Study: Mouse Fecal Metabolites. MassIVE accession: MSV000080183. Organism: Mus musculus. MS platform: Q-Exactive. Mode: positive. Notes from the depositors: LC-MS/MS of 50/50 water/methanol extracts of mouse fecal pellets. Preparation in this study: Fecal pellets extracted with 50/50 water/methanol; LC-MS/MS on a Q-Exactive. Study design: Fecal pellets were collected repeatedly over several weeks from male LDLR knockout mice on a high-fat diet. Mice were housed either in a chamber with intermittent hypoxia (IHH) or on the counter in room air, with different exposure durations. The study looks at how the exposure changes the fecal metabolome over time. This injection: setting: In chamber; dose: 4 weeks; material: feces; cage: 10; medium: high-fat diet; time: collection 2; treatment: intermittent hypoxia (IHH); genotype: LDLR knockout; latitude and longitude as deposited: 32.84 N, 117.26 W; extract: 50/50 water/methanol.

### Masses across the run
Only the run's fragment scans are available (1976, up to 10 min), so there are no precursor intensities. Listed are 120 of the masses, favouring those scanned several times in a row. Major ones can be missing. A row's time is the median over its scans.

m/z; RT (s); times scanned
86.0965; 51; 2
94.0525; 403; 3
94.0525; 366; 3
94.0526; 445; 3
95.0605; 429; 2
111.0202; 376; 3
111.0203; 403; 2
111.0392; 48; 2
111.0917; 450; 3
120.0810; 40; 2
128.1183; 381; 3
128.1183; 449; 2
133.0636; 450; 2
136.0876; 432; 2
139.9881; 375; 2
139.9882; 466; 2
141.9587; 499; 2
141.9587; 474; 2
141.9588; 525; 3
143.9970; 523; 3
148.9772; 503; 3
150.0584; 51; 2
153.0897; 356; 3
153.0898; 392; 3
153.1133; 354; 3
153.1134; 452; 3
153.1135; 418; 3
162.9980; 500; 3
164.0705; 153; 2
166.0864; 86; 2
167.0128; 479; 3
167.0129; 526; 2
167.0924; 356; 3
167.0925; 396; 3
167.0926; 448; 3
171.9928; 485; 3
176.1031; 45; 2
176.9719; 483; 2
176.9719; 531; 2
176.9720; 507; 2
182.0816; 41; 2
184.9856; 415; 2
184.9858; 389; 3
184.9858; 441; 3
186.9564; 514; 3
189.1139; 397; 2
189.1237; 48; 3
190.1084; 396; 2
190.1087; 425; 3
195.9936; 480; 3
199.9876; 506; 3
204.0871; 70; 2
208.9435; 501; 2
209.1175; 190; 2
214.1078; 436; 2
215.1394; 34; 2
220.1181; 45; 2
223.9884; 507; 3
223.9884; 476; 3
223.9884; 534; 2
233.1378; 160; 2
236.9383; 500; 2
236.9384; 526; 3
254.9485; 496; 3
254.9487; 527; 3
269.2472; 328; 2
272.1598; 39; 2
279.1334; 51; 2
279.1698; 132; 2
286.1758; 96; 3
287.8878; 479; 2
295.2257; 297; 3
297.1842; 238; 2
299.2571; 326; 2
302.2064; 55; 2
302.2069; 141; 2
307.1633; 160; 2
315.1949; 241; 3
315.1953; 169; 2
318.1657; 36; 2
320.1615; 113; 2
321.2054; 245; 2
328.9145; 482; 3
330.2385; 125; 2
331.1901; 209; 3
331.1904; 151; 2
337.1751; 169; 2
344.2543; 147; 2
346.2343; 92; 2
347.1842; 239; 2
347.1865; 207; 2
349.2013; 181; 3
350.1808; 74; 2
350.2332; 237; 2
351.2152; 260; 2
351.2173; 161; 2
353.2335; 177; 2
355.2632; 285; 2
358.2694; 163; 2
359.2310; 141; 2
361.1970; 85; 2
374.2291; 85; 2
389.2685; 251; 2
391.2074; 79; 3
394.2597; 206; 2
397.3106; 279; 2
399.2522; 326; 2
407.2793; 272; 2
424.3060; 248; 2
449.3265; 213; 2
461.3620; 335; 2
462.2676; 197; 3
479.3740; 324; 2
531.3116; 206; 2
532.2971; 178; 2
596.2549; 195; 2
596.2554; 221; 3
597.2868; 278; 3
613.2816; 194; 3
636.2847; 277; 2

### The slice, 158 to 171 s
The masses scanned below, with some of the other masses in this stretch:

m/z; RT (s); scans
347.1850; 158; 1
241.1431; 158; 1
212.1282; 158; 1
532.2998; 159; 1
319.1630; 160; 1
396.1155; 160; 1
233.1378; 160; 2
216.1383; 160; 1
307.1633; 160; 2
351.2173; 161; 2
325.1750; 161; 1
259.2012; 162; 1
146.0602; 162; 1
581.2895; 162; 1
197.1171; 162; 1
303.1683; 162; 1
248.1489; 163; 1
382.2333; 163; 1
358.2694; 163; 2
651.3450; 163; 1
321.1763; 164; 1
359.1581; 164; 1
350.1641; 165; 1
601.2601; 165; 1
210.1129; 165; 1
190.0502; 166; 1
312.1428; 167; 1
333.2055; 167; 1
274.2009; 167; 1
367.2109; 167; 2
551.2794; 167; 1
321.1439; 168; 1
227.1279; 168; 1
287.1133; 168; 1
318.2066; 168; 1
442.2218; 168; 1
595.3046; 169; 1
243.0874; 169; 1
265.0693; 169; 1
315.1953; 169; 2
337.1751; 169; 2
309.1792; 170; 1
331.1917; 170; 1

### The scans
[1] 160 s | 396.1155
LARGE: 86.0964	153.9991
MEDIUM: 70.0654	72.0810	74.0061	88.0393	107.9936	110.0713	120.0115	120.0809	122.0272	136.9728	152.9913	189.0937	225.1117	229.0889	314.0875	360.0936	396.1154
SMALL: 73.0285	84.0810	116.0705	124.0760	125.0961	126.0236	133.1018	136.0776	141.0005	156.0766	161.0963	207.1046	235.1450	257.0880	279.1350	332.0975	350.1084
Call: Mass differences fit 2 H2O to 360.0936. Fragments with one fitting formula: 120.0809 C8H10N+, 88.0393 C3H6NO2+, 86.0964 C5H12N+, 72.0810 C4H10N+, 70.0654 C4H8N+. Possible markers: 120.0809 (phenylalanine immonium), 86.0964 (leucine or isoleucine immonium), 70.0654 (proline immonium). Formula: undetermined. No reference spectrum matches.

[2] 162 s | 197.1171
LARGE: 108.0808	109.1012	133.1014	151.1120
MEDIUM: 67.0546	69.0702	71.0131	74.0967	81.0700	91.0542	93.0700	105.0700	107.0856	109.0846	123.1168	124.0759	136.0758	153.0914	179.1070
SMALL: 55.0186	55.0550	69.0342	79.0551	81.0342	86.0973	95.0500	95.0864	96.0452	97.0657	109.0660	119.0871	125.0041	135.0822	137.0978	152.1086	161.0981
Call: Mass differences fit H2O to 179.1070, CH2O2 to 151.1120, CH2O2 + H2O to 133.1014, C2H2O3 to 123.1168. Fragments with one fitting formula: 133.1014 C10H13+, 109.1012 C8H13+, 107.0856 C8H11+, 81.0700 C6H9+, 67.0546 C5H7+. Formula: undetermined. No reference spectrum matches.

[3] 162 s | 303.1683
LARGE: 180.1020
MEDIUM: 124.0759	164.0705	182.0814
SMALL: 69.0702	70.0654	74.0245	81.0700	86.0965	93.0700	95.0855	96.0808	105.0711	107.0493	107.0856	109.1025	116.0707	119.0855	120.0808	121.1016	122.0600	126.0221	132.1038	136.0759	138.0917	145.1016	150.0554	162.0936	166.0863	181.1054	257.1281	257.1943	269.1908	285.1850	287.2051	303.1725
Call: Best ion formula, uncertain: C17H23N2O3+. This spectrum alone may not be enough to confirm it. (p = 0.70).
Candidates for C17H22N2O3 [M+H]+, with the chance of each:
CCC1=C(C)C(=O)NC1=Cc1[nH]c(C)c(CCC(=O)O)c1C (0.10)
none of these (0.90)

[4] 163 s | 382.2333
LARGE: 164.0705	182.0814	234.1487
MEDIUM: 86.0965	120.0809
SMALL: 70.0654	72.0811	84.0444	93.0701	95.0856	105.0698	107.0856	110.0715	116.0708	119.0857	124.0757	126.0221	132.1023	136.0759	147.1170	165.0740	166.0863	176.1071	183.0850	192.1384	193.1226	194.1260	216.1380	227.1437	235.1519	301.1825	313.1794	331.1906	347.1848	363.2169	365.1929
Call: Best ion formula, uncertain: C19H32N3O5+. Another ion of the same compound would help confirm this. (p = 0.62)

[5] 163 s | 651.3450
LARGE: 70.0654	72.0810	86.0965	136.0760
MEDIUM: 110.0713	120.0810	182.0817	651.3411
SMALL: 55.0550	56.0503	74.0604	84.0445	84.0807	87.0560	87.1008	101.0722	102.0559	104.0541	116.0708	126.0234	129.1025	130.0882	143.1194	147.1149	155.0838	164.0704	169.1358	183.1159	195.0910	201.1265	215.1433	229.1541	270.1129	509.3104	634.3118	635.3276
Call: Fragments with one fitting formula: 120.0810 C8H10N+, 86.0965 C5H12N+, 84.0445 C4H6NO+, 72.0810 C4H10N+, 70.0654 C4H8N+. Possible markers: 120.0810 (phenylalanine immonium), 86.0965 (leucine or isoleucine immonium), 70.0654 (proline immonium). Formula: undetermined. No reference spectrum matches.

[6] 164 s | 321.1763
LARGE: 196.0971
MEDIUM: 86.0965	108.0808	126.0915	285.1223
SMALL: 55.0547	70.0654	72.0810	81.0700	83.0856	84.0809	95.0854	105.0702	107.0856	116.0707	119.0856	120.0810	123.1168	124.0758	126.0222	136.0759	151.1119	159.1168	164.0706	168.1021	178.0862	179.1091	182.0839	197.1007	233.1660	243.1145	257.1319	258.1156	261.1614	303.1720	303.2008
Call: Fragments with one fitting formula: 108.0808 C7H10N+, 86.0965 C5H12N+, 83.0856 C6H11+, 72.0810 C4H10N+, 70.0654 C4H8N+. Possible markers: 86.0965 (leucine or isoleucine immonium). Formula: undetermined. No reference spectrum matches.

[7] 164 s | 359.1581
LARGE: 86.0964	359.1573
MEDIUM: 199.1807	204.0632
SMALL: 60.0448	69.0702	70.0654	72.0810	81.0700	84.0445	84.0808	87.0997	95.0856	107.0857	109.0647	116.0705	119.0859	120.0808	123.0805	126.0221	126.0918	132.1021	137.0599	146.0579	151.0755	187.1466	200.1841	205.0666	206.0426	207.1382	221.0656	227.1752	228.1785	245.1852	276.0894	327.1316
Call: Assigned ions: 206.0426 C8H9NNaO4+, 204.0632 C9H11NNaO3+, 86.0964 C5H12N+, 72.0810 C4H10N+. C17H24N2NaO5+; most likely C17H24N2O5 as [M+Na]+. No structure assigned. (p = 0.76)

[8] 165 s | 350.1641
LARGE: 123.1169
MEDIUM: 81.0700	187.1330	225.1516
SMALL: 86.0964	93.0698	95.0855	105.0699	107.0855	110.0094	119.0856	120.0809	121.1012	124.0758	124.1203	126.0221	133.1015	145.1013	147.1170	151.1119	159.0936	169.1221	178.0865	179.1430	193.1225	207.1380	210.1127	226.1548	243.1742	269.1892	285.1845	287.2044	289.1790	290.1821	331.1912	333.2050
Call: Fragments with one fitting formula: 123.1169 C9H15+, 95.0855 C7H11+, 86.0964 C5H12N+, 81.0700 C6H9+. Formula: undetermined. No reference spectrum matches.

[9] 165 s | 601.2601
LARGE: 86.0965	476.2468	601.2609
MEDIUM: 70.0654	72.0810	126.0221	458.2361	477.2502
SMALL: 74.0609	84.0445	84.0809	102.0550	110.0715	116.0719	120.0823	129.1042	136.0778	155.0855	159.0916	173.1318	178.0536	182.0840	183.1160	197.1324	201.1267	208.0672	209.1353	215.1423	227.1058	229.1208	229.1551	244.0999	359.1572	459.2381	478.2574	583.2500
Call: Mass differences fit H2O to 583.2500. Fragments with one fitting formula: 159.0916 C10H11N2+, 102.0550 C4H8NO2+, 86.0965 C5H12N+, 72.0810 C4H10N+, 70.0654 C4H8N+. Possible markers: 86.0965 (leucine or isoleucine immonium), 70.0654 (proline immonium). Ranked ion formulas (unconfirmed): C34H35F2N4O4+, score 0.10. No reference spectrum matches.

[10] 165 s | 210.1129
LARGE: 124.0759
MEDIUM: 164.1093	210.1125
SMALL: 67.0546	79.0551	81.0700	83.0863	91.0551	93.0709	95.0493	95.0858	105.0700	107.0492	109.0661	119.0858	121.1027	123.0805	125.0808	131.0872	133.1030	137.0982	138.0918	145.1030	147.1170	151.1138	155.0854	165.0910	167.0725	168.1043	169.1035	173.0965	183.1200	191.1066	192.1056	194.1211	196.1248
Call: Assigned ions: 165.0910 C10H13O2+, 124.0759 C7H10NO+, 123.0805 C8H11O+, 107.0492 C7H7O+. C11H16NO3+; most likely C11H15NO3 as [M+H]+. No structure assigned. (p = 0.79)

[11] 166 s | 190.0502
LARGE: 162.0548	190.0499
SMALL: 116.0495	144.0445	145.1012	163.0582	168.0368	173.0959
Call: Mass differences fit CO to 162.0548. [M+H]+ of C10H7NO3, probably Kynurenic acid, O=C(O)c1cc(=O)c2ccccc2[nH]1. (p = 0.79). Likely class: Quinolines and derivatives.
Candidates for C10H7NO3 [M+H]+, with the chance of each:
Kynurenic acid, O=C(O)c1cc(=O)c2ccccc2[nH]1 (0.79)
8-hydroxy-2-quinolinecarboxylic acid, O=C(O)c1ccc2cccc(O)c2n1 (0.05)
none of these (0.16)

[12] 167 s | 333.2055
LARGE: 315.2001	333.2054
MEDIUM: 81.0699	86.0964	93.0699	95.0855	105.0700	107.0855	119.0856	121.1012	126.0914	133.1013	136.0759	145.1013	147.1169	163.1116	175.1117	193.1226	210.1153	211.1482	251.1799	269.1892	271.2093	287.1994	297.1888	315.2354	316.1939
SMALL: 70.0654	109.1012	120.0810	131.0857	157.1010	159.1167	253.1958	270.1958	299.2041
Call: Mass differences fit CH2O2 to 287.1994, CH2O2 + H2O to 269.1892. Fragments with one fitting formula: 147.1169 C11H15+, 119.0856 C9H11+, 105.0700 C8H9+, 95.0855 C7H11+, 86.0964 C5H12N+. Possible markers: 86.0964 (leucine or isoleucine immonium). Formula: undetermined. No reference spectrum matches.

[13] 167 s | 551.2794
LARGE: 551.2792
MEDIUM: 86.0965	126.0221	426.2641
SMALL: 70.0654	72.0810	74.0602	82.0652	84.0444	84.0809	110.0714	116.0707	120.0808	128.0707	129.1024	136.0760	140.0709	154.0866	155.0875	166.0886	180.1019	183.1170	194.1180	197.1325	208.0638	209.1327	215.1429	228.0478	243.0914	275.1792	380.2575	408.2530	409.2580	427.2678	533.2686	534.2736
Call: Mass differences fit H2O to 533.2686. Fragments with one fitting formula: 120.0808 C8H10N+, 86.0965 C5H12N+, 82.0652 C5H8N+, 72.0810 C4H10N+, 70.0654 C4H8N+. Possible markers: 120.0808 (phenylalanine immonium), 86.0965 (leucine or isoleucine immonium), 70.0654 (proline immonium). Ranked ion formulas (unconfirmed): C28H43N2O7S+, score 0.17. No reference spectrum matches.

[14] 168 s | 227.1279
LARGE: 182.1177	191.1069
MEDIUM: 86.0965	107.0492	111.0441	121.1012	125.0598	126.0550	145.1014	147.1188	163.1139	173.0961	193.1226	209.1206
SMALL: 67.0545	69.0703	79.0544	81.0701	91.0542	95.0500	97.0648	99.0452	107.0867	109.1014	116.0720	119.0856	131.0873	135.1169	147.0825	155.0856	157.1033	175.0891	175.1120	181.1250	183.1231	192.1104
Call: Mass differences fit 2 H2O to 191.1069, 3 H2O to 173.0961, C6H10O4 to 81.0701. Fragments with one fitting formula: 121.1012 C9H13+, 119.0856 C9H11+, 86.0965 C5H12N+, 81.0701 C6H9+, 67.0545 C5H7+. Possible markers: 86.0965 (leucine or isoleucine immonium). Formula: undetermined. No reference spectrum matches.

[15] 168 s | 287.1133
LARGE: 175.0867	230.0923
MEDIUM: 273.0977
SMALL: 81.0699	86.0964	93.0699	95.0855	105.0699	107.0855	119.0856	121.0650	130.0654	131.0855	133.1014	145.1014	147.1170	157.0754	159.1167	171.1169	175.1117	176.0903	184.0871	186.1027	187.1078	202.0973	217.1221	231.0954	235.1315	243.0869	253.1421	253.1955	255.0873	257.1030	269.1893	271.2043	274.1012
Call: Peaks explained: 273.0977 C13H13N4O3+, 230.0923 C12H12N3O2+, 186.1027 C11H12N3+, 175.0867 C10H11N2O+. Best ion formula, uncertain: C14H15N4O3+. (p = 0.88)

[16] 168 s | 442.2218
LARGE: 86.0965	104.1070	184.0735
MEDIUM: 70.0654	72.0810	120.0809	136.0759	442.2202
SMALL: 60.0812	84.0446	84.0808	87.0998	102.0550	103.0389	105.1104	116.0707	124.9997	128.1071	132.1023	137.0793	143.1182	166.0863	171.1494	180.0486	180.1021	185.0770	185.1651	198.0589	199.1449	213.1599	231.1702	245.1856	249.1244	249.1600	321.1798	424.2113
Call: Assigned product ions: 184.0735 C5H15NO4P+, 104.1070 C5H14NO+, 86.0965 C5H12N+. Tentatively the lipid LPC 10:1;O2 (C18H36NO9P, [M+H]+). (p = 0.85)

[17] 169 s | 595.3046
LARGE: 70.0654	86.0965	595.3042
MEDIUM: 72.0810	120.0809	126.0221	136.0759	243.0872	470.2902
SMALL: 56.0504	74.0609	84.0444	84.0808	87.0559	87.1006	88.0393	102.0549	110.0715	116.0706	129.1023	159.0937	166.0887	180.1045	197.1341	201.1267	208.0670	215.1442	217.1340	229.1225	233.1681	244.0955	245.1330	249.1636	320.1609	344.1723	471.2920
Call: Fragments with one fitting formula: 120.0809 C8H10N+, 86.0965 C5H12N+, 84.0808 C5H10N+, 72.0810 C4H10N+, 70.0654 C4H8N+. Possible markers: 120.0809 (phenylalanine immonium), 86.0965 (leucine or isoleucine immonium), 70.0654 (proline immonium). Formula: undetermined. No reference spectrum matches.

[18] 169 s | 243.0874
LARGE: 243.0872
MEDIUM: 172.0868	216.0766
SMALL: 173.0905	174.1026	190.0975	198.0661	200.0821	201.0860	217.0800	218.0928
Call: Neutral losses: CHN (hydrogen cyanide) to 216.0766. lumichrome, C12H10N4O2, [M+H]+, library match (level 2). SMILES Cc1cc2nc3[nH]c(=O)[nH]c(=O)c3nc2cc1C. Compound class: Pteridines and derivatives.

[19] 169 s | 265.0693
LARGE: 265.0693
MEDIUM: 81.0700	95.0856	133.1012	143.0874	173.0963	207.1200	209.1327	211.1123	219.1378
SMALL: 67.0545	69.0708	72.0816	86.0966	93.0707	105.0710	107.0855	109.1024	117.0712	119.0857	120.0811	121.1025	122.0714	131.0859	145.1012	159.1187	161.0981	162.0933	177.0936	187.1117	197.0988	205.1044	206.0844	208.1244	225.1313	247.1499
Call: Elutes with scan 18, and together they fit one molecule, C12H10N4O2, as [M+H]+ there and [M+Na]+ here. That would make the ion C12H10N4NaO2+.

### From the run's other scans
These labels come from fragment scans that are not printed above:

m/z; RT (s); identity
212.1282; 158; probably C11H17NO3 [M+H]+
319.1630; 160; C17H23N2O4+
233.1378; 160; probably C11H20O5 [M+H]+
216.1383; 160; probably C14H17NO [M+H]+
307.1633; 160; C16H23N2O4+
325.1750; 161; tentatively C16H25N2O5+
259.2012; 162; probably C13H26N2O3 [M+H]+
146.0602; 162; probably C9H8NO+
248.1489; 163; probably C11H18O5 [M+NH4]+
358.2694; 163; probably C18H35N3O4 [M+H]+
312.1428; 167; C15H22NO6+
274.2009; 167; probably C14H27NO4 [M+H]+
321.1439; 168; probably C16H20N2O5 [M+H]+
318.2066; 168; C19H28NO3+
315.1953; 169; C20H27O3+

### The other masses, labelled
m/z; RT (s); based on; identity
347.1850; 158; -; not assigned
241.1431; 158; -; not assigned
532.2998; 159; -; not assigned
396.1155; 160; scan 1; not assigned
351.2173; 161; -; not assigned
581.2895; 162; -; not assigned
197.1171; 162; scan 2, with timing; probably [M+H-2H2O]+ of the molecule that gives 233.1378 (C11H20O5)
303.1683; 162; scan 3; tentatively C17H23N2O3+
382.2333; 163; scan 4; tentatively C19H32N3O5+
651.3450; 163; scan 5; not assigned
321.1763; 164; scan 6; not assigned
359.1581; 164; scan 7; probably C17H24N2O5 [M+Na]+
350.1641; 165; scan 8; not assigned
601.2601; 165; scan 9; not assigned
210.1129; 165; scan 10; probably C11H15NO3 [M+H]+
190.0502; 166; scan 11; likely Kynurenic acid, C10H7NO3 [M+H]+
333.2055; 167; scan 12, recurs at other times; not assigned (perhaps background, or a peak's tail)
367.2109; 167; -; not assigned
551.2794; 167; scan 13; not assigned
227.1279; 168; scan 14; not assigned
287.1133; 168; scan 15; tentatively C14H15N4O3+
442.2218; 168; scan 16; tentatively LPC 10:1;O2, C18H36NO9P [M+H]+
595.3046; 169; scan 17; not assigned
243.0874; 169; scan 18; putatively lumichrome, C12H10N4O2 [M+H]+
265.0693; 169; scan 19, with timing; probably [M+Na]+ of the molecule that gives 243.0874 (putatively lumichrome)
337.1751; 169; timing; probably [M+H]+ of the molecule that gives 359.1581 (C17H24N2O5)
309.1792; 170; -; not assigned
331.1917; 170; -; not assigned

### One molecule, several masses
- At 160 s, 2 masses probably come from one molecule, C11H20O5: 233.1378 [M+H]+ and 197.1171 [M+H-2H2O]+.
- At 164 s, 2 masses probably come from one molecule, C17H24N2O5: 359.1581 [M+Na]+ and 337.1751 [M+H]+.
- At 169 s, 2 masses probably come from one molecule, putatively lumichrome (C12H10N4O2): 243.0874 [M+H]+ and 265.0693 [M+Na]+.